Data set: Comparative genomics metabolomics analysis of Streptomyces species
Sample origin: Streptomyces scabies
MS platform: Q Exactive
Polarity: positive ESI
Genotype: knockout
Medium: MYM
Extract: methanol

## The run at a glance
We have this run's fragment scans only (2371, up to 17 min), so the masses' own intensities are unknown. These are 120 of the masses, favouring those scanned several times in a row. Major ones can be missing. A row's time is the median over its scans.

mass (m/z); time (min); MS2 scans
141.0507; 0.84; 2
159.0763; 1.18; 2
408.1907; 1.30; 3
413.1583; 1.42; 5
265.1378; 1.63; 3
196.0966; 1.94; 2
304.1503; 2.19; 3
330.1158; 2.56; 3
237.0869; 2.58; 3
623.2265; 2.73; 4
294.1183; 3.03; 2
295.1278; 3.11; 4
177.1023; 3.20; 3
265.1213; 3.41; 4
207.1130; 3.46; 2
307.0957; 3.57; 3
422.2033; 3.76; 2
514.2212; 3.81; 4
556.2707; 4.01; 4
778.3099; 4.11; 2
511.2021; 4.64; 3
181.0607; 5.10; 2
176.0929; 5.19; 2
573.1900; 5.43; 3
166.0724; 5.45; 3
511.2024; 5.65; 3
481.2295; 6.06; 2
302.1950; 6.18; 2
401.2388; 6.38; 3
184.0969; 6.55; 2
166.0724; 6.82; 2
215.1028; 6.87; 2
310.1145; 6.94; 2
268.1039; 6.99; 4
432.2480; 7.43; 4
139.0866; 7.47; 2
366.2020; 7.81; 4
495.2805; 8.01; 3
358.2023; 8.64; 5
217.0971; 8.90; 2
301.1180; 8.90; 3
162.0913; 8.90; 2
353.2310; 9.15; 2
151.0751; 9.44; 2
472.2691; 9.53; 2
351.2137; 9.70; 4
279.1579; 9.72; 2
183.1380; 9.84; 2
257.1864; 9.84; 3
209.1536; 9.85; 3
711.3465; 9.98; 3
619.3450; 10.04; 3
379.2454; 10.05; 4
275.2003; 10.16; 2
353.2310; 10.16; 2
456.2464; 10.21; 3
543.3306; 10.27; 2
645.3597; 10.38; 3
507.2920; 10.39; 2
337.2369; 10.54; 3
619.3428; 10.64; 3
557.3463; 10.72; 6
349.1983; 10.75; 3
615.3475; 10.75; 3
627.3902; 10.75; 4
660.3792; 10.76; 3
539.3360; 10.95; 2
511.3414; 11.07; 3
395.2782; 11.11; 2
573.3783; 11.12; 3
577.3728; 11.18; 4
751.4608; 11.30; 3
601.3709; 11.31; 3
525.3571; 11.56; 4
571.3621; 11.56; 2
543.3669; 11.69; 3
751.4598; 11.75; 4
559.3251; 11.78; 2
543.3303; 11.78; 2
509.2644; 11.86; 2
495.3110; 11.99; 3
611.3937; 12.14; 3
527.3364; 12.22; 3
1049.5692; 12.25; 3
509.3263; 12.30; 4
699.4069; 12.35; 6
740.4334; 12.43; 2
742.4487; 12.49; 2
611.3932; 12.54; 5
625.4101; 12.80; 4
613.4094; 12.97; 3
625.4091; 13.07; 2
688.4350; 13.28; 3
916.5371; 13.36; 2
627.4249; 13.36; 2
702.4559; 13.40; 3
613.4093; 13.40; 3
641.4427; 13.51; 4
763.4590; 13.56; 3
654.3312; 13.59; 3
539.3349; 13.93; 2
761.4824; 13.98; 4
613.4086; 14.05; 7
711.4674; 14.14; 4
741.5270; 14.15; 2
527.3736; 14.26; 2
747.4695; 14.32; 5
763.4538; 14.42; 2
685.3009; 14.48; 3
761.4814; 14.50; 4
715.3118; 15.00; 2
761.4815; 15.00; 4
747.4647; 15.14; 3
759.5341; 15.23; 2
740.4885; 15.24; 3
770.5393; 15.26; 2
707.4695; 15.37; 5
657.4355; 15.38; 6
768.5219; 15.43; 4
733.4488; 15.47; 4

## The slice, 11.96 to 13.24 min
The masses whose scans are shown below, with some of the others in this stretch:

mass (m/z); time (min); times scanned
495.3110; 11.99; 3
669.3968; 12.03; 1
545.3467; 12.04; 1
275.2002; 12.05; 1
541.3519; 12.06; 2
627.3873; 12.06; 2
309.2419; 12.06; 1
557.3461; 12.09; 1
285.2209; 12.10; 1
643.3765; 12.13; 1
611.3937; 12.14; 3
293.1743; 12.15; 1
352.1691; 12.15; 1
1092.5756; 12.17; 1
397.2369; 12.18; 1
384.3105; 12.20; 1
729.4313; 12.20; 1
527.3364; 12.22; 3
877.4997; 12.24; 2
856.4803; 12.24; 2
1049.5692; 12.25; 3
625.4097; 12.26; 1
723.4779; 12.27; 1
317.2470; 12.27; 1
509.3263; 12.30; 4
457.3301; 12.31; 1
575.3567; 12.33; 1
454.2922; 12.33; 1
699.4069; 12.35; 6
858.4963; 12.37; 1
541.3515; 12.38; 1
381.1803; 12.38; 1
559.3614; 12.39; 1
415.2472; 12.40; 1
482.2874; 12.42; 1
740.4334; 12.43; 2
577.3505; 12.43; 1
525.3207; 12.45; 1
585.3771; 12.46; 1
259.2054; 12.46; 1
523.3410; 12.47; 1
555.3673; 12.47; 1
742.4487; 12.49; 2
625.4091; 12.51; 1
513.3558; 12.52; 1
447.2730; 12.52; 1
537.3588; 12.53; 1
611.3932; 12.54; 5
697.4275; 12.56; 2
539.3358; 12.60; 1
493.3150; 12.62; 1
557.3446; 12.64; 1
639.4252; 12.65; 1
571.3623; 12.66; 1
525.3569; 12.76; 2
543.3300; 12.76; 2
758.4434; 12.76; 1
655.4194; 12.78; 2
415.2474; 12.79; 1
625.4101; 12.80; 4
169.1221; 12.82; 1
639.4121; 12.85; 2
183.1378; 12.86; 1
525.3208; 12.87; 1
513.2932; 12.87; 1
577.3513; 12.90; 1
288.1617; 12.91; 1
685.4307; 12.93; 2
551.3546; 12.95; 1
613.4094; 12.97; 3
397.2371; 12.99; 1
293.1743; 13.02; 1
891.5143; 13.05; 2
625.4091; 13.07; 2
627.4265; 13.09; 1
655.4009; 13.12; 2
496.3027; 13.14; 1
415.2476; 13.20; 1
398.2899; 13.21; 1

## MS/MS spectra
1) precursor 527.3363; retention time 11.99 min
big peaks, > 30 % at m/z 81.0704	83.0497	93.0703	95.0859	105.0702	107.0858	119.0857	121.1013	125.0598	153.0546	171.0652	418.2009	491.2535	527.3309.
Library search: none. Formula: undetermined. By mass alone: 153.0546 C8H9O3+, 125.0598 C7H9O2+, 121.1013 C9H13+, 119.0857 C9H11+, 107.0858 C8H11+, 105.0702 C8H9+, 95.0859 C7H11+, 93.0703 C7H9+, 83.0497 C5H7O+, 81.0704 C6H9+.

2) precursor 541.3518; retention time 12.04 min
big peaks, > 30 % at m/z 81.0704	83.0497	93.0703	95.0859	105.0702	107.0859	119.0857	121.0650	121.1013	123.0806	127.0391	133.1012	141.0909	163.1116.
Composition C33H49O6+; not identified further. Confidence 0.98.
Annotated peaks: 81.0704: C6H9+; 83.0497: C5H7O+; 93.0703: C7H9+; 95.0859: C7H11+; 105.0702: C8H9+; 107.0859: C8H11+; 119.0857: C9H11+; 121.0650: C8H9O+; 121.1013: C9H13+; 123.0806: C8H11O+; 127.0391: C6H7O3+; 133.1012: C10H13+; 141.0909: C8H13O2+; 163.1116: C11H15O+

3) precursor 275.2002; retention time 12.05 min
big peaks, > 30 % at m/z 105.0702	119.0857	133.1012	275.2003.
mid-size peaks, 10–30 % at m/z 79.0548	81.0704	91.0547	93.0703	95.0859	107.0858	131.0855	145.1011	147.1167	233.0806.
Composition C18H27O2+; not identified further. Confidence 1.00. Likely class: Fatty Acyls.
Annotated peaks: 79.0548: C6H7+; 81.0704: C6H9+; 91.0547: C7H7+; 93.0703: C7H9+; 95.0859: C7H11+; 105.0702: C8H9+; 107.0858: C8H11+; 119.0857: C9H11+; 131.0855: C10H11+; 133.1012: C10H13+; 145.1011: C11H13+; 147.1167: C11H15+; 275.2003: C18H27O2+ (precursor)

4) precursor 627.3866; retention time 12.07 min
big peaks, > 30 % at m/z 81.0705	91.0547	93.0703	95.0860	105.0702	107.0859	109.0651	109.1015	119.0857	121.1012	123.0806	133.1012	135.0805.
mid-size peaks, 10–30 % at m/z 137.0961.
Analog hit: carbenoxolone | CC1(C(=O)O)CCC2(C)CCC3(C)C(=CC(=O)C4C5(C)CCC(OC(=O)CCC(=O)O)C(C)(C)C5CCC43C)C2C1 | [M+H]+ | delta +56.0262 | +C3H4O. (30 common, 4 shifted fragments) Ion C37H55O8+, neutral C37H54O8. The link is tentative.
Annotated peaks: 81.0705: C6H9+; 91.0547: C7H7+; 93.0703: C7H9+; 95.0860: C7H11+; 105.0702: C8H9+; 107.0859: C8H11+; 109.0651: C7H9O+; 109.1015: C8H13+; 119.0857: C9H11+; 121.1012: C9H13+; 123.0806: C8H11O+; 133.1012: C10H13+; 135.0805: C9H11O+; 137.0961: C9H13O+

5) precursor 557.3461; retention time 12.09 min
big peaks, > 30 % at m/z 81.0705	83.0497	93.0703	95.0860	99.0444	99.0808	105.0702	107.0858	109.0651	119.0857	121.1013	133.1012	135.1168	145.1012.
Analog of carbenoxolone (CC1(C(=O)O)CCC2(C)CCC3(C)C(=CC(=O)C4C5(C)CCC(OC(=O)CCC(=O)O)C(C)(C)C5CCC43C)C2C1); mass difference -14.0157, -CH2. (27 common, 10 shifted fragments) Formula C33H48O7, [M+H]+. Probably one CH2 fewer (demethylated form or lower homolog); the site is not known. The formula is firmer than the structure.
Annotated peaks: 81.0705: C6H9+; 83.0497: C5H7O+; 93.0703: C7H9+; 95.0860: C7H11+; 105.0702: C8H9+; 107.0858: C8H11+; 109.0651: C7H9O+; 119.0857: C9H11+; 121.1013: C9H13+; 133.1012: C10H13+; 135.1168: C10H15+; 145.1012: C11H13+

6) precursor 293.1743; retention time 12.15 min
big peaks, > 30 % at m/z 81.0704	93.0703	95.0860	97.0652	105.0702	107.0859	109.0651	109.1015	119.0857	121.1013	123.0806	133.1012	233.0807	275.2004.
Composition C17H25O4+; not identified further. Confidence 0.99.
Annotated peaks: 81.0704: C6H9+; 93.0703: C7H9+; 95.0860: C7H11+; 97.0652: C6H9O+; 105.0702: C8H9+; 107.0859: C8H11+; 109.0651: C7H9O+; 109.1015: C8H13+; 119.0857: C9H11+; 121.1013: C9H13+; 123.0806: C8H11O+; 133.1012: C10H13+

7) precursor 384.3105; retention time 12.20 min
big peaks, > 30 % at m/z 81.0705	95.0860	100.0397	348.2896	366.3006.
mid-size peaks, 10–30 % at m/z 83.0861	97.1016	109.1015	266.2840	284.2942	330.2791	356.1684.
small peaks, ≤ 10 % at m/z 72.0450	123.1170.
Composition C22H42NO4+; not identified further. Confidence 0.99. Likely class: Fatty Acyls.
Annotated peaks: 72.0450: C3H6NO+; 81.0705: C6H9+; 83.0861: C6H11+; 95.0860: C7H11+; 97.1016: C7H13+; 100.0397: C4H6NO2+; 109.1015: C8H13+; 123.1170: C9H15+; 266.2840: C18H36N+; 330.2791: C22H36NO+ loss of 3 H2O; 348.2896: C22H38NO2+ loss of 2 H2O; 366.3006: C22H40NO3+ loss of H2O

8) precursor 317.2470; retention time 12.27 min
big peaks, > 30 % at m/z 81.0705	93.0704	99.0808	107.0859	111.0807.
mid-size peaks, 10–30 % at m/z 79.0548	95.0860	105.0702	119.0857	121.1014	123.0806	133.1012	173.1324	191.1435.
Ion C21H33O2+, likely [M+H]+ of C21H32O2; structure open. Confidence 0.85.
Annotated peaks: 79.0548: C6H7+; 81.0705: C6H9+; 93.0704: C7H9+; 95.0860: C7H11+; 99.0808: C6H11O+; 105.0702: C8H9+; 107.0859: C8H11+; 111.0807: C7H11O+; 119.0857: C9H11+; 121.1014: C9H13+; 123.0806: C8H11O+; 133.1012: C10H13+; 173.1324: C13H17+; 191.1435: C13H19O+

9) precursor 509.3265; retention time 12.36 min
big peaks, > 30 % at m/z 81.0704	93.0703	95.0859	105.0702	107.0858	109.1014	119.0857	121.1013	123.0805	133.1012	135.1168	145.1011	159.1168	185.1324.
Level 3: related to the [M+H-H2O]+ ion of Alisol F 24-acetate, CC(=O)OC(C1CC(C)C2=C3CC(O)C4C5(C)CCC(=O)C(C)(C)C5CCC4(C)C3(C)CC2O1)C(C)(C)O, with -H4 (-4.0313 Da). 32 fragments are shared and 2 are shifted. That gives C32H45O5+. Treat the relationship as a lead only.
Annotated peaks: 81.0704: C6H9+; 93.0703: C7H9+; 95.0859: C7H11+; 105.0702: C8H9+; 107.0858: C8H11+; 109.1014: C8H13+; 119.0857: C9H11+; 121.1013: C9H13+; 123.0805: C8H11O+; 133.1012: C10H13+; 135.1168: C10H15+; 145.1011: C11H13+; 159.1168: C12H15+; 185.1324: C14H17+

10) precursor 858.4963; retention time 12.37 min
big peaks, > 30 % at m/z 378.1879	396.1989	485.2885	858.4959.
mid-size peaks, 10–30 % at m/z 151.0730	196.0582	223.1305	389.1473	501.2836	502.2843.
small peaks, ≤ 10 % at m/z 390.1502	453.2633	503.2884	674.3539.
Ion C45H73NNaO13+, likely [M+Na]+ of C45H73NO13; structure open. Confidence 0.97. Likely class: Macrolides and analogues.
Annotated peaks: 151.0730: C7H12NaO2+; 196.0582: C7H11NNaO4+; 223.1305: C11H20NaO3+; 378.1879: C18H29NNaO6+; 389.1473: C20H23NO7+•; 396.1989: C18H31NNaO7+; 485.2885: C27H42NaO6+; 501.2836: C27H42NaO7+; 503.2884: C28H41NO7+•; 858.4959: C45H73NNaO13+ (precursor)
Ranked candidates for C45H73NO13 [M+Na]+: CC=CC1OC(O)(C(C)C(O)C(C)C2OC(=O)C(OC)=CC(C)=CC(C)C(O)C(CC)CC(C)CC(C)=CC=CC2O)CC(OC2CC(O)C(OC(N)=O)C(C)O2)C1C (in silico) 0.15; CC=CC1OC(C(C)C(O)C(C)C2OC(=O)C(OC)=CC(C)=CC(C)C(O)C(C)C(O)C(C)CC(C)=CC=CC2OC)CC(OC2CC(O)C(OC(N)=O)C(C)O2)C1C 0.07; not listed 0.78

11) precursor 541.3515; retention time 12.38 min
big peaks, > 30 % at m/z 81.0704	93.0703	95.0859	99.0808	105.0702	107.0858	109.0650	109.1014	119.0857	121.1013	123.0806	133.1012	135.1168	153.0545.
Composition C33H49O6+; not identified further. Confidence 0.98.
Annotated peaks: 81.0704: C6H9+; 93.0703: C7H9+; 95.0859: C7H11+; 99.0808: C6H11O+; 105.0702: C8H9+; 107.0858: C8H11+; 109.0650: C7H9O+; 109.1014: C8H13+; 119.0857: C9H11+; 121.1013: C9H13+; 123.0806: C8H11O+; 133.1012: C10H13+; 135.1168: C10H15+; 153.0545: C8H9O3+

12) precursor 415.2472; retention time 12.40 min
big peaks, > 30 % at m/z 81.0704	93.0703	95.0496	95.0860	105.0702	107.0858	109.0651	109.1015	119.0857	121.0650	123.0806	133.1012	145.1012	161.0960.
Composition C25H35O5+; not identified further. Confidence 0.98.
Annotated peaks: 81.0704: C6H9+; 93.0703: C7H9+; 95.0496: C6H7O+; 95.0860: C7H11+; 105.0702: C8H9+; 107.0858: C8H11+; 109.0651: C7H9O+; 109.1015: C8H13+; 119.0857: C9H11+; 121.0650: C8H9O+; 123.0806: C8H11O+; 133.1012: C10H13+; 145.1012: C11H13+; 161.0960: C11H13O+

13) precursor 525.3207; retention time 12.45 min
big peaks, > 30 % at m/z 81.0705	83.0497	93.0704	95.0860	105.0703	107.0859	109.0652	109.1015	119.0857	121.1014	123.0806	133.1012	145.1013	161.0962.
Tentative composition C32H45O6+. Confidence 0.61.
Annotated peaks: 81.0705: C6H9+; 83.0497: C5H7O+; 93.0704: C7H9+; 95.0860: C7H11+; 105.0703: C8H9+; 107.0859: C8H11+; 109.0652: C7H9O+; 109.1015: C8H13+; 119.0857: C9H11+; 121.1014: C9H13+; 123.0806: C8H11O+; 133.1012: C10H13+; 145.1013: C11H13+; 161.0962: C11H13O+

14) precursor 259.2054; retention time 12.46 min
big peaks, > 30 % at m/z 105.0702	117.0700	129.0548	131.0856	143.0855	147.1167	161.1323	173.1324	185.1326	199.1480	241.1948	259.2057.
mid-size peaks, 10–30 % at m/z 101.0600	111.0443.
Composition C18H27O+; not identified further. Confidence 1.00. Likely class: Fatty Acyls.
Annotated peaks: 105.0702: C8H9+; 117.0700: C9H9+; 131.0856: C10H11+; 143.0855: C11H11+; 147.1167: C11H15+; 161.1323: C12H17+ loss of C6H10O; 173.1324: C13H17+ loss of C5H10O; 185.1326: C14H17+ loss of C4H10O; 199.1480: C15H19+ loss of C3H8O; 241.1948: C18H25+ loss of H2O; 259.2057: C18H27O+ (precursor)

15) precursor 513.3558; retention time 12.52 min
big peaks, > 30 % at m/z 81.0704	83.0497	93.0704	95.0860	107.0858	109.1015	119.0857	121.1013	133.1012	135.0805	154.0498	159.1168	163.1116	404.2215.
Composition C32H49O5+; not identified further. Confidence 0.98.
Annotated peaks: 81.0704: C6H9+; 83.0497: C5H7O+; 93.0704: C7H9+; 95.0860: C7H11+; 107.0858: C8H11+; 109.1015: C8H13+; 119.0857: C9H11+; 121.1013: C9H13+; 133.1012: C10H13+; 135.0805: C9H11O+; 159.1168: C12H15+; 163.1116: C11H15O+

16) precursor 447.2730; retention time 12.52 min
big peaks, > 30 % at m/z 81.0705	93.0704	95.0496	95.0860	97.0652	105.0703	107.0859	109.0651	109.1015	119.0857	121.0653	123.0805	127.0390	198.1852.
Tentative composition C26H39O6+. Confidence 0.86.
Annotated peaks: 81.0705: C6H9+; 93.0704: C7H9+; 95.0496: C6H7O+; 95.0860: C7H11+; 97.0652: C6H9O+; 105.0703: C8H9+; 107.0859: C8H11+; 109.0651: C7H9O+; 109.1015: C8H13+; 119.0857: C9H11+; 121.0653: C8H9O+; 123.0805: C8H11O+; 127.0390: C6H7O3+

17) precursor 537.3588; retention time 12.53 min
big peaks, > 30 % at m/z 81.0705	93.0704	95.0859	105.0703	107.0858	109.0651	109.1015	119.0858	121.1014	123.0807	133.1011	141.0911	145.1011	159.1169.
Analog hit: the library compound | C#CCOC(=O)C1(C)CCC2(C)CCC3(C)C(=C2C1)CC(=O)C1C2(C)CCC(OC(C)=O)C(C)(C)C2CCC13C | [M+H]+ | delta -14.0157 | -CH2. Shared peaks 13, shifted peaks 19. Ion C34H49O5+, neutral C34H48O5. The formula is firmer than the structure.
Annotated peaks: 81.0705: C6H9+; 93.0704: C7H9+; 95.0859: C7H11+; 105.0703: C8H9+; 107.0858: C8H11+; 109.0651: C7H9O+; 109.1015: C8H13+; 119.0858: C9H11+; 121.1014: C9H13+; 123.0807: C8H11O+; 133.1011: C10H13+; 145.1011: C11H13+; 159.1169: C12H15+

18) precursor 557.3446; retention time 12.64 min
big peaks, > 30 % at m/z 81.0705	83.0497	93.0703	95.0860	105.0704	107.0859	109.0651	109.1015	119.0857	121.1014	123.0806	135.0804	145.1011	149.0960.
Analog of carbenoxolone (CC1(C(=O)O)CCC2(C)CCC3(C)C(=CC(=O)C4C5(C)CCC(OC(=O)CCC(=O)O)C(C)(C)C5CCC43C)C2C1); mass difference -14.0157, -CH2. (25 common, 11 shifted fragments) Formula C33H48O7, [M+H]+. Most simply one CH2 fewer (demethylated form or lower homolog), position undetermined. The formula is firmer than the structure.
Annotated peaks: 81.0705: C6H9+; 83.0497: C5H7O+; 93.0703: C7H9+; 95.0860: C7H11+; 105.0704: C8H9+; 107.0859: C8H11+; 109.0651: C7H9O+; 109.1015: C8H13+; 119.0857: C9H11+; 121.1014: C9H13+; 123.0806: C8H11O+; 135.0804: C9H11O+; 145.1011: C11H13+; 149.0960: C10H13O+

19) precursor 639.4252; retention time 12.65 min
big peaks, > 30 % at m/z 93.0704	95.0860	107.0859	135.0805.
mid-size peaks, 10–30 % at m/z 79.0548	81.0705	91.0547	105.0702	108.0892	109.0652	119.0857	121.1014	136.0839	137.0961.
Tentative composition C39H59O7+. Confidence 0.51.
Annotated peaks: 79.0548: C6H7+; 81.0705: C6H9+; 91.0547: C7H7+; 93.0704: C7H9+; 95.0860: C7H11+; 105.0702: C8H9+; 107.0859: C8H11+; 109.0652: C7H9O+; 119.0857: C9H11+; 121.1014: C9H13+; 135.0805: C9H11O+; 137.0961: C9H13O+
Ranked candidates for C39H60O8 [M+H-H2O]+: C=CC=CCCC1OC2CCC3(C)OC4C(O)CC5(C)OC(CCC=C(C)C(C)=CC=O)C(C)CC5OC4CC3OC2CCC1(C)O 0.15; not listed 0.85

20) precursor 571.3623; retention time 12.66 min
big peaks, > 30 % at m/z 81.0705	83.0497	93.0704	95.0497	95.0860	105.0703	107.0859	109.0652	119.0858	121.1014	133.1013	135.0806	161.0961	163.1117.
Ion C34H51O7+, likely [M+H]+ of C34H50O7; structure open. Confidence 0.99.
Annotated peaks: 81.0705: C6H9+; 83.0497: C5H7O+; 93.0704: C7H9+; 95.0497: C6H7O+; 95.0860: C7H11+; 105.0703: C8H9+; 107.0859: C8H11+; 109.0652: C7H9O+; 119.0858: C9H11+; 121.1014: C9H13+; 133.1013: C10H13+; 135.0806: C9H11O+; 161.0961: C11H13O+; 163.1117: C11H15O+
Ranked candidates for C34H50O7 [M+H]+: carbenoxolone, CC1(C(=O)O)CCC2(C)CCC3(C)C(=CC(=O)C4C5(C)CCC(OC(=O)CCC(=O)O)C(C)(C)C5CCC43C)C2C1 0.12; not listed 0.88

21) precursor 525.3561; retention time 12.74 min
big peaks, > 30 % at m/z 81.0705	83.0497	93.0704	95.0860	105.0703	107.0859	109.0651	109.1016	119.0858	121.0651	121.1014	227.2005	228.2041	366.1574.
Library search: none. Formula: undetermined. By mass alone: 121.1014 C9H13+, 121.0651 C8H9O+, 119.0858 C9H11+, 109.1016 C8H13+, 109.0651 C7H9O+, 107.0859 C8H11+, 105.0703 C8H9+, 95.0860 C7H11+, 93.0704 C7H9+, 83.0497 C5H7O+, 81.0705 C6H9+.

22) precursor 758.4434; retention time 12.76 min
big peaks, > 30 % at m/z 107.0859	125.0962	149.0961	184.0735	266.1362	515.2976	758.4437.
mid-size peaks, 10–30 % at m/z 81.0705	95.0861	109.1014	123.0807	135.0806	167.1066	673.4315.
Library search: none. Formula: undetermined. By mass alone: 149.0961 C10H13O+, 135.0806 C9H11O+, 125.0962 C8H13O+, 123.0807 C8H11O+, 109.1014 C8H13+, 107.0859 C8H11+, 95.0861 C7H11+, 81.0705 C6H9+.

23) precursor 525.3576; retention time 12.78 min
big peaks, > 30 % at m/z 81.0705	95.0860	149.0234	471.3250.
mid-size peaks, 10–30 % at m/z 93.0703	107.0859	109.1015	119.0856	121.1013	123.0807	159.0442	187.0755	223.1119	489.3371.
Level 4: C33H49O5+.
Annotated peaks: 81.0705: C6H9+; 93.0703: C7H9+; 95.0860: C7H11+; 107.0859: C8H11+; 109.1015: C8H13+; 119.0856: C9H11+; 121.1013: C9H13+; 123.0807: C8H11O+; 149.0234: C8H5O3+; 159.0442: C10H7O2+; 187.0755: C12H11O2+; 223.1119: C16H15O+; 471.3250: C33H43O2+ loss of 3 H2O; 489.3371: C33H45O3+ loss of 2 H2O

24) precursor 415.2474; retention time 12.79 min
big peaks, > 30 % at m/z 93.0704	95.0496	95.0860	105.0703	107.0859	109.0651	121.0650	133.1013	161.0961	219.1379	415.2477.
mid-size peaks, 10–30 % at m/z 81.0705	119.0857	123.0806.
Composition C25H35O5+; not identified further. Confidence 0.98.
Annotated peaks: 81.0705: C6H9+; 93.0704: C7H9+; 95.0496: C6H7O+; 95.0860: C7H11+; 105.0703: C8H9+; 107.0859: C8H11+; 109.0651: C7H9O+; 119.0857: C9H11+; 121.0650: C8H9O+; 123.0806: C8H11O+; 133.1013: C10H13+; 161.0961: C11H13O+; 219.1379: C14H19O2+; 415.2477: C25H35O5+ (precursor)

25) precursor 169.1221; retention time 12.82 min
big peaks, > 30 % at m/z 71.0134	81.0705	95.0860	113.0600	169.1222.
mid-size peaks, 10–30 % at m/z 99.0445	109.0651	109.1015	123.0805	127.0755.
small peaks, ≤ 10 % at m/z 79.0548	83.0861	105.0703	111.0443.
Composition C10H17O2+; not identified further. Confidence 1.00.
Annotated peaks: 71.0134: C3H3O2+ loss of C7H14; 79.0548: C6H7+ loss of C4H10O2; 81.0705: C6H9+ loss of C4H8O2; 83.0861: C6H11+ loss of C4H6O2; 95.0860: C7H11+ loss of C3H6O2; 99.0445: C5H7O2+ loss of C5H10; 105.0703: C8H9+; 109.0651: C7H9O+ loss of C3H8O; 109.1015: C8H13+ loss of C2H4O2; 111.0443: C6H7O2+ loss of C4H10; 113.0600: C6H9O2+ loss of C4H8; 123.0805: C8H11O+ loss of C2H6O; 127.0755: C7H11O2+ loss of C3H6; 169.1222: C10H17O2+ (precursor)

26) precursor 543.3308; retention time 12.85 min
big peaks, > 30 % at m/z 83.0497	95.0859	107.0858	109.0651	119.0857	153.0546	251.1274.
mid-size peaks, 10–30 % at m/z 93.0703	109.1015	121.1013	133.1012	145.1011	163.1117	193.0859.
Composition C32H47O7+; not identified further. Confidence 0.99.
Annotated peaks: 83.0497: C5H7O+; 93.0703: C7H9+; 95.0859: C7H11+; 107.0858: C8H11+; 109.0651: C7H9O+; 109.1015: C8H13+; 119.0857: C9H11+; 121.1013: C9H13+; 133.1012: C10H13+; 145.1011: C11H13+; 153.0546: C8H9O3+; 163.1117: C11H15O+; 193.0859: C11H13O3+; 251.1274: C14H19O4+

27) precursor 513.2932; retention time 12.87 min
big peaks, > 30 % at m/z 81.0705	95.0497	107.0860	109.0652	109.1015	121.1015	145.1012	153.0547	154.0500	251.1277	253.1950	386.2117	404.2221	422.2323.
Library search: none. Ranked ion formulas (unconfirmed): C27H42N2NaO6+, score 0.38. By mass alone: 154.0500 C7H8NO3+, 153.0547 C8H9O3+, 145.1012 C11H13+, 121.1015 C9H13+, 109.1015 C8H13+, 109.0652 C7H9O+, 107.0860 C8H11+, 95.0497 C6H7O+, 81.0705 C6H9+.

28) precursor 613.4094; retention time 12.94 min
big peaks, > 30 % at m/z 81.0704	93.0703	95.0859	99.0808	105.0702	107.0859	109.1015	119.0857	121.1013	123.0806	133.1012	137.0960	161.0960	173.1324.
Level 3: related to the [M+H]+ ion of carbenoxolone, CC1(C(=O)O)CCC2(C)CCC3(C)C(=CC(=O)C4C5(C)CCC(OC(=O)CCC(=O)O)C(C)(C)C5CCC43C)C2C1, with +C3H6 (+42.0470 Da). 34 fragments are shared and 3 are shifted. Likely C37H56O7, observed as [M+H]+. The formula is firmer than the structure.
Annotated peaks: 81.0704: C6H9+; 93.0703: C7H9+; 95.0859: C7H11+; 105.0702: C8H9+; 107.0859: C8H11+; 109.1015: C8H13+; 119.0857: C9H11+; 121.1013: C9H13+; 123.0806: C8H11O+; 133.1012: C10H13+; 137.0960: C9H13O+; 161.0960: C11H13O+; 173.1324: C13H17+

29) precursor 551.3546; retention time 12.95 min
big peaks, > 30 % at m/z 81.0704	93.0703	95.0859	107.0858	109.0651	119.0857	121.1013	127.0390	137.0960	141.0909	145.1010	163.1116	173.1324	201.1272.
Tentative composition C29H52NaO8+. This ion alone may not settle the call. Confidence 0.61.
Annotated peaks: 81.0704: C6H9+; 93.0703: C7H9+; 95.0859: C7H11+; 107.0858: C8H11+; 109.0651: C7H9O+; 119.0857: C9H11+; 121.1013: C9H13+; 127.0390: C6H7O3+; 137.0960: C9H13O+; 141.0909: C8H13O2+; 145.1010: C11H13+; 163.1116: C11H15O+; 173.1324: C13H17+; 201.1272: C14H17O+

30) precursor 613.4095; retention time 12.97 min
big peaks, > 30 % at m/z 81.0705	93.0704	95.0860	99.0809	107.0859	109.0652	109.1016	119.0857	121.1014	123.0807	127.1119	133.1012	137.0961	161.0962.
Composition C37H57O7+; not identified further. Confidence 0.93.
Annotated peaks: 81.0705: C6H9+; 93.0704: C7H9+; 95.0860: C7H11+; 99.0809: C6H11O+; 107.0859: C8H11+; 109.0652: C7H9O+; 109.1016: C8H13+; 119.0857: C9H11+; 121.1014: C9H13+; 123.0807: C8H11O+; 127.1119: C8H15O+; 133.1012: C10H13+; 137.0961: C9H13O+; 161.0962: C11H13O+

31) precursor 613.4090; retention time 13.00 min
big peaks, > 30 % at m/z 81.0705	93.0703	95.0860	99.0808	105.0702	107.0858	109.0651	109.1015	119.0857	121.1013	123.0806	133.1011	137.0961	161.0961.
Composition C37H57O7+; not identified further. Confidence 0.93.
Annotated peaks: 81.0705: C6H9+; 93.0703: C7H9+; 95.0860: C7H11+; 99.0808: C6H11O+; 105.0702: C8H9+; 107.0858: C8H11+; 109.0651: C7H9O+; 109.1015: C8H13+; 119.0857: C9H11+; 121.1013: C9H13+; 123.0806: C8H11O+; 133.1011: C10H13+; 137.0961: C9H13O+; 161.0961: C11H13O+

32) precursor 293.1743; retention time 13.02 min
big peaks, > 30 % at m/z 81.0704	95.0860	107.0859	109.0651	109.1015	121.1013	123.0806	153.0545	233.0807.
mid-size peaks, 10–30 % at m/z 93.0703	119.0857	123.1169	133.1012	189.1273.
Composition C17H25O4+; not identified further. Confidence 0.99.
Annotated peaks: 81.0704: C6H9+; 93.0703: C7H9+; 95.0860: C7H11+; 107.0859: C8H11+; 109.0651: C7H9O+; 109.1015: C8H13+; 119.0857: C9H11+; 121.1013: C9H13+; 123.0806: C8H11O+; 123.1169: C9H15+; 133.1012: C10H13+; 153.0545: C8H9O3+; 189.1273: C13H17O+

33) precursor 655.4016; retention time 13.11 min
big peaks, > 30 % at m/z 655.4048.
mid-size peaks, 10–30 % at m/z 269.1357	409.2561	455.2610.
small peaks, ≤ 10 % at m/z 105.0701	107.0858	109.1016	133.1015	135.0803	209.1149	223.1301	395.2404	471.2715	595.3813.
Ion C33H60NaO11+, likely [M+Na]+ of C33H60O11; structure open. Confidence 0.97. Likely class: Fatty Acyls.
Annotated peaks: 105.0701: C8H9+; 107.0858: C8H11+; 109.1016: C8H13+; 133.1015: C10H13+; 135.0803: C9H11O+; 209.1149: C10H18NaO3+; 223.1301: C11H20NaO3+; 269.1357: C12H22NaO5+; 395.2404: C20H36NaO6+; 409.2561: C21H38NaO6+; 455.2610: C22H40NaO8+; 595.3813: C31H56NaO9+ loss of C2H4O2; 655.4048: C33H60NaO11+ (precursor)

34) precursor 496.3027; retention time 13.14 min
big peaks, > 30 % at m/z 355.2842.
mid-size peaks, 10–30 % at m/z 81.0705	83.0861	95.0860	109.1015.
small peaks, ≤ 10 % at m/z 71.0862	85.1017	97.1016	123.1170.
Composition C23H47NO8P+; not identified further. Confidence 1.00.
Annotated peaks: 71.0862: C5H11+; 81.0705: C6H9+; 83.0861: C6H11+; 85.1017: C6H13+; 95.0860: C7H11+; 97.1016: C7H13+; 109.1015: C8H13+; 123.1170: C9H15+; 355.2842: C21H39O4+

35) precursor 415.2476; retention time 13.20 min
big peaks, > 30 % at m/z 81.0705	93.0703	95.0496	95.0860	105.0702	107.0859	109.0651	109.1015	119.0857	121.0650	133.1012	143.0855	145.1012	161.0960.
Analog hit: Atranone B | COC1=C(C(C)C)C2CC=C(C)C3OC(C)(O)C4C(=O)OC(=C(C)CCC2(C)OC1=O)C34 | [M+H]+ | delta -31.9898 | -O2. (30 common, 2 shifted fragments) Likely C25H34O5, observed as [M+H]+. The scaffold is a hypothesis.
Annotated peaks: 81.0705: C6H9+; 93.0703: C7H9+; 95.0496: C6H7O+; 95.0860: C7H11+; 105.0702: C8H9+; 107.0859: C8H11+; 109.0651: C7H9O+; 109.1015: C8H13+; 119.0857: C9H11+; 121.0650: C8H9O+; 133.1012: C10H13+; 143.0855: C11H11+; 145.1012: C11H13+; 161.0960: C11H13O+

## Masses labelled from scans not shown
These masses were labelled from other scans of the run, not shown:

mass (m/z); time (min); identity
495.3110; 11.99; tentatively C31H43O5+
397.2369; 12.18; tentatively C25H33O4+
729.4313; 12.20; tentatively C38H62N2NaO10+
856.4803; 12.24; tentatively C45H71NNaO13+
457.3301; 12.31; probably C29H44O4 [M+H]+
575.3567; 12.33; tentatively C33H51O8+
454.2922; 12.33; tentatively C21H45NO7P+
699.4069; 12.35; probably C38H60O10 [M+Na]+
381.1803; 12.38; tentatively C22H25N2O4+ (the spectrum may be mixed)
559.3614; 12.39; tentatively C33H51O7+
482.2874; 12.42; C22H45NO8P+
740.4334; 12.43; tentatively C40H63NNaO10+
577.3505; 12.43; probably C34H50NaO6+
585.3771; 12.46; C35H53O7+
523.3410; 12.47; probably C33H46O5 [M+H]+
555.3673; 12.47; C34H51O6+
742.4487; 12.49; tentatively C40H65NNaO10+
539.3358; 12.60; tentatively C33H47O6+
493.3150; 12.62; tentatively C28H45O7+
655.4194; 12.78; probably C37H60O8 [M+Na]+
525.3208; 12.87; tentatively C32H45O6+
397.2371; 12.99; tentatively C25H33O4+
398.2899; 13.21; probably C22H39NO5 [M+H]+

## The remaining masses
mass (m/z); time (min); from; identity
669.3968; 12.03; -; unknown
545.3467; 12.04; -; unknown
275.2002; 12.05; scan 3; C18H27O2+
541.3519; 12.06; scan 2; C33H49O6+
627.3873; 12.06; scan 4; probably C37H54O8 [M+H]+
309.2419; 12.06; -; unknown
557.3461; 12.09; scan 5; probably C33H48O7 [M+H]+
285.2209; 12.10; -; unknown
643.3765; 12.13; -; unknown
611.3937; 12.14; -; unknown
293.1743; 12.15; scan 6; C17H25O4+
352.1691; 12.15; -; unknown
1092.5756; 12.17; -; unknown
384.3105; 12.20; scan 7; C22H42NO4+
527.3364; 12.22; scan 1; unknown
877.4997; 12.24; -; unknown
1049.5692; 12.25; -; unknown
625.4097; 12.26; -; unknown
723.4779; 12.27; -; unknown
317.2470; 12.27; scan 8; probably C21H32O2 [M+H]+
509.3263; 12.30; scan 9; C32H45O5+
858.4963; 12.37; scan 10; probably C45H73NO13 [M+Na]+
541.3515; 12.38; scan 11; C33H49O6+
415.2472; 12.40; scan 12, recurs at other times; C25H35O5+ (perhaps background, or a peak's tail)
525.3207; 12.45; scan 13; tentatively C32H45O6+
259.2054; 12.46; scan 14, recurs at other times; C18H27O+ (perhaps background, or a peak's tail)
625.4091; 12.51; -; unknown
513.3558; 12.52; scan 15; C32H49O5+
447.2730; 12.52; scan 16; tentatively C26H39O6+
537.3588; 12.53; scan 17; probably C34H48O5 [M+H]+
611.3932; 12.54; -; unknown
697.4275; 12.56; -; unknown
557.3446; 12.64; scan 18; probably C33H48O7 [M+H]+
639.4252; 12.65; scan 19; tentatively C39H59O7+
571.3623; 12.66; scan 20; probably C34H50O7 [M+H]+
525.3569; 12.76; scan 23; C33H49O5+
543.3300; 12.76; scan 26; C32H47O7+
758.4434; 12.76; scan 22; unknown
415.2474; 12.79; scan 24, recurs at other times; C25H35O5+ (perhaps background, or a peak's tail)
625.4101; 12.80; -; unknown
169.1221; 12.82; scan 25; C10H17O2+
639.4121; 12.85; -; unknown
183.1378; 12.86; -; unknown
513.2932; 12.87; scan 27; unknown
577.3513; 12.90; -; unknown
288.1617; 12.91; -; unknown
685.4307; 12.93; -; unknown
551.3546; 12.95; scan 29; tentatively C29H52NaO8+
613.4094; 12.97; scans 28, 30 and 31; probably C37H56O7 [M+H]+
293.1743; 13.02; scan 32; C17H25O4+
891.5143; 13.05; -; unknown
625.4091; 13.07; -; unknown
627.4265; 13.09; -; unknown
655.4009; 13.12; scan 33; probably C33H60O11 [M+Na]+
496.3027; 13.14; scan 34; C23H47NO8P+
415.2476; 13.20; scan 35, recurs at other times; probably C25H34O5 [M+H]+ (perhaps background, or a peak's tail)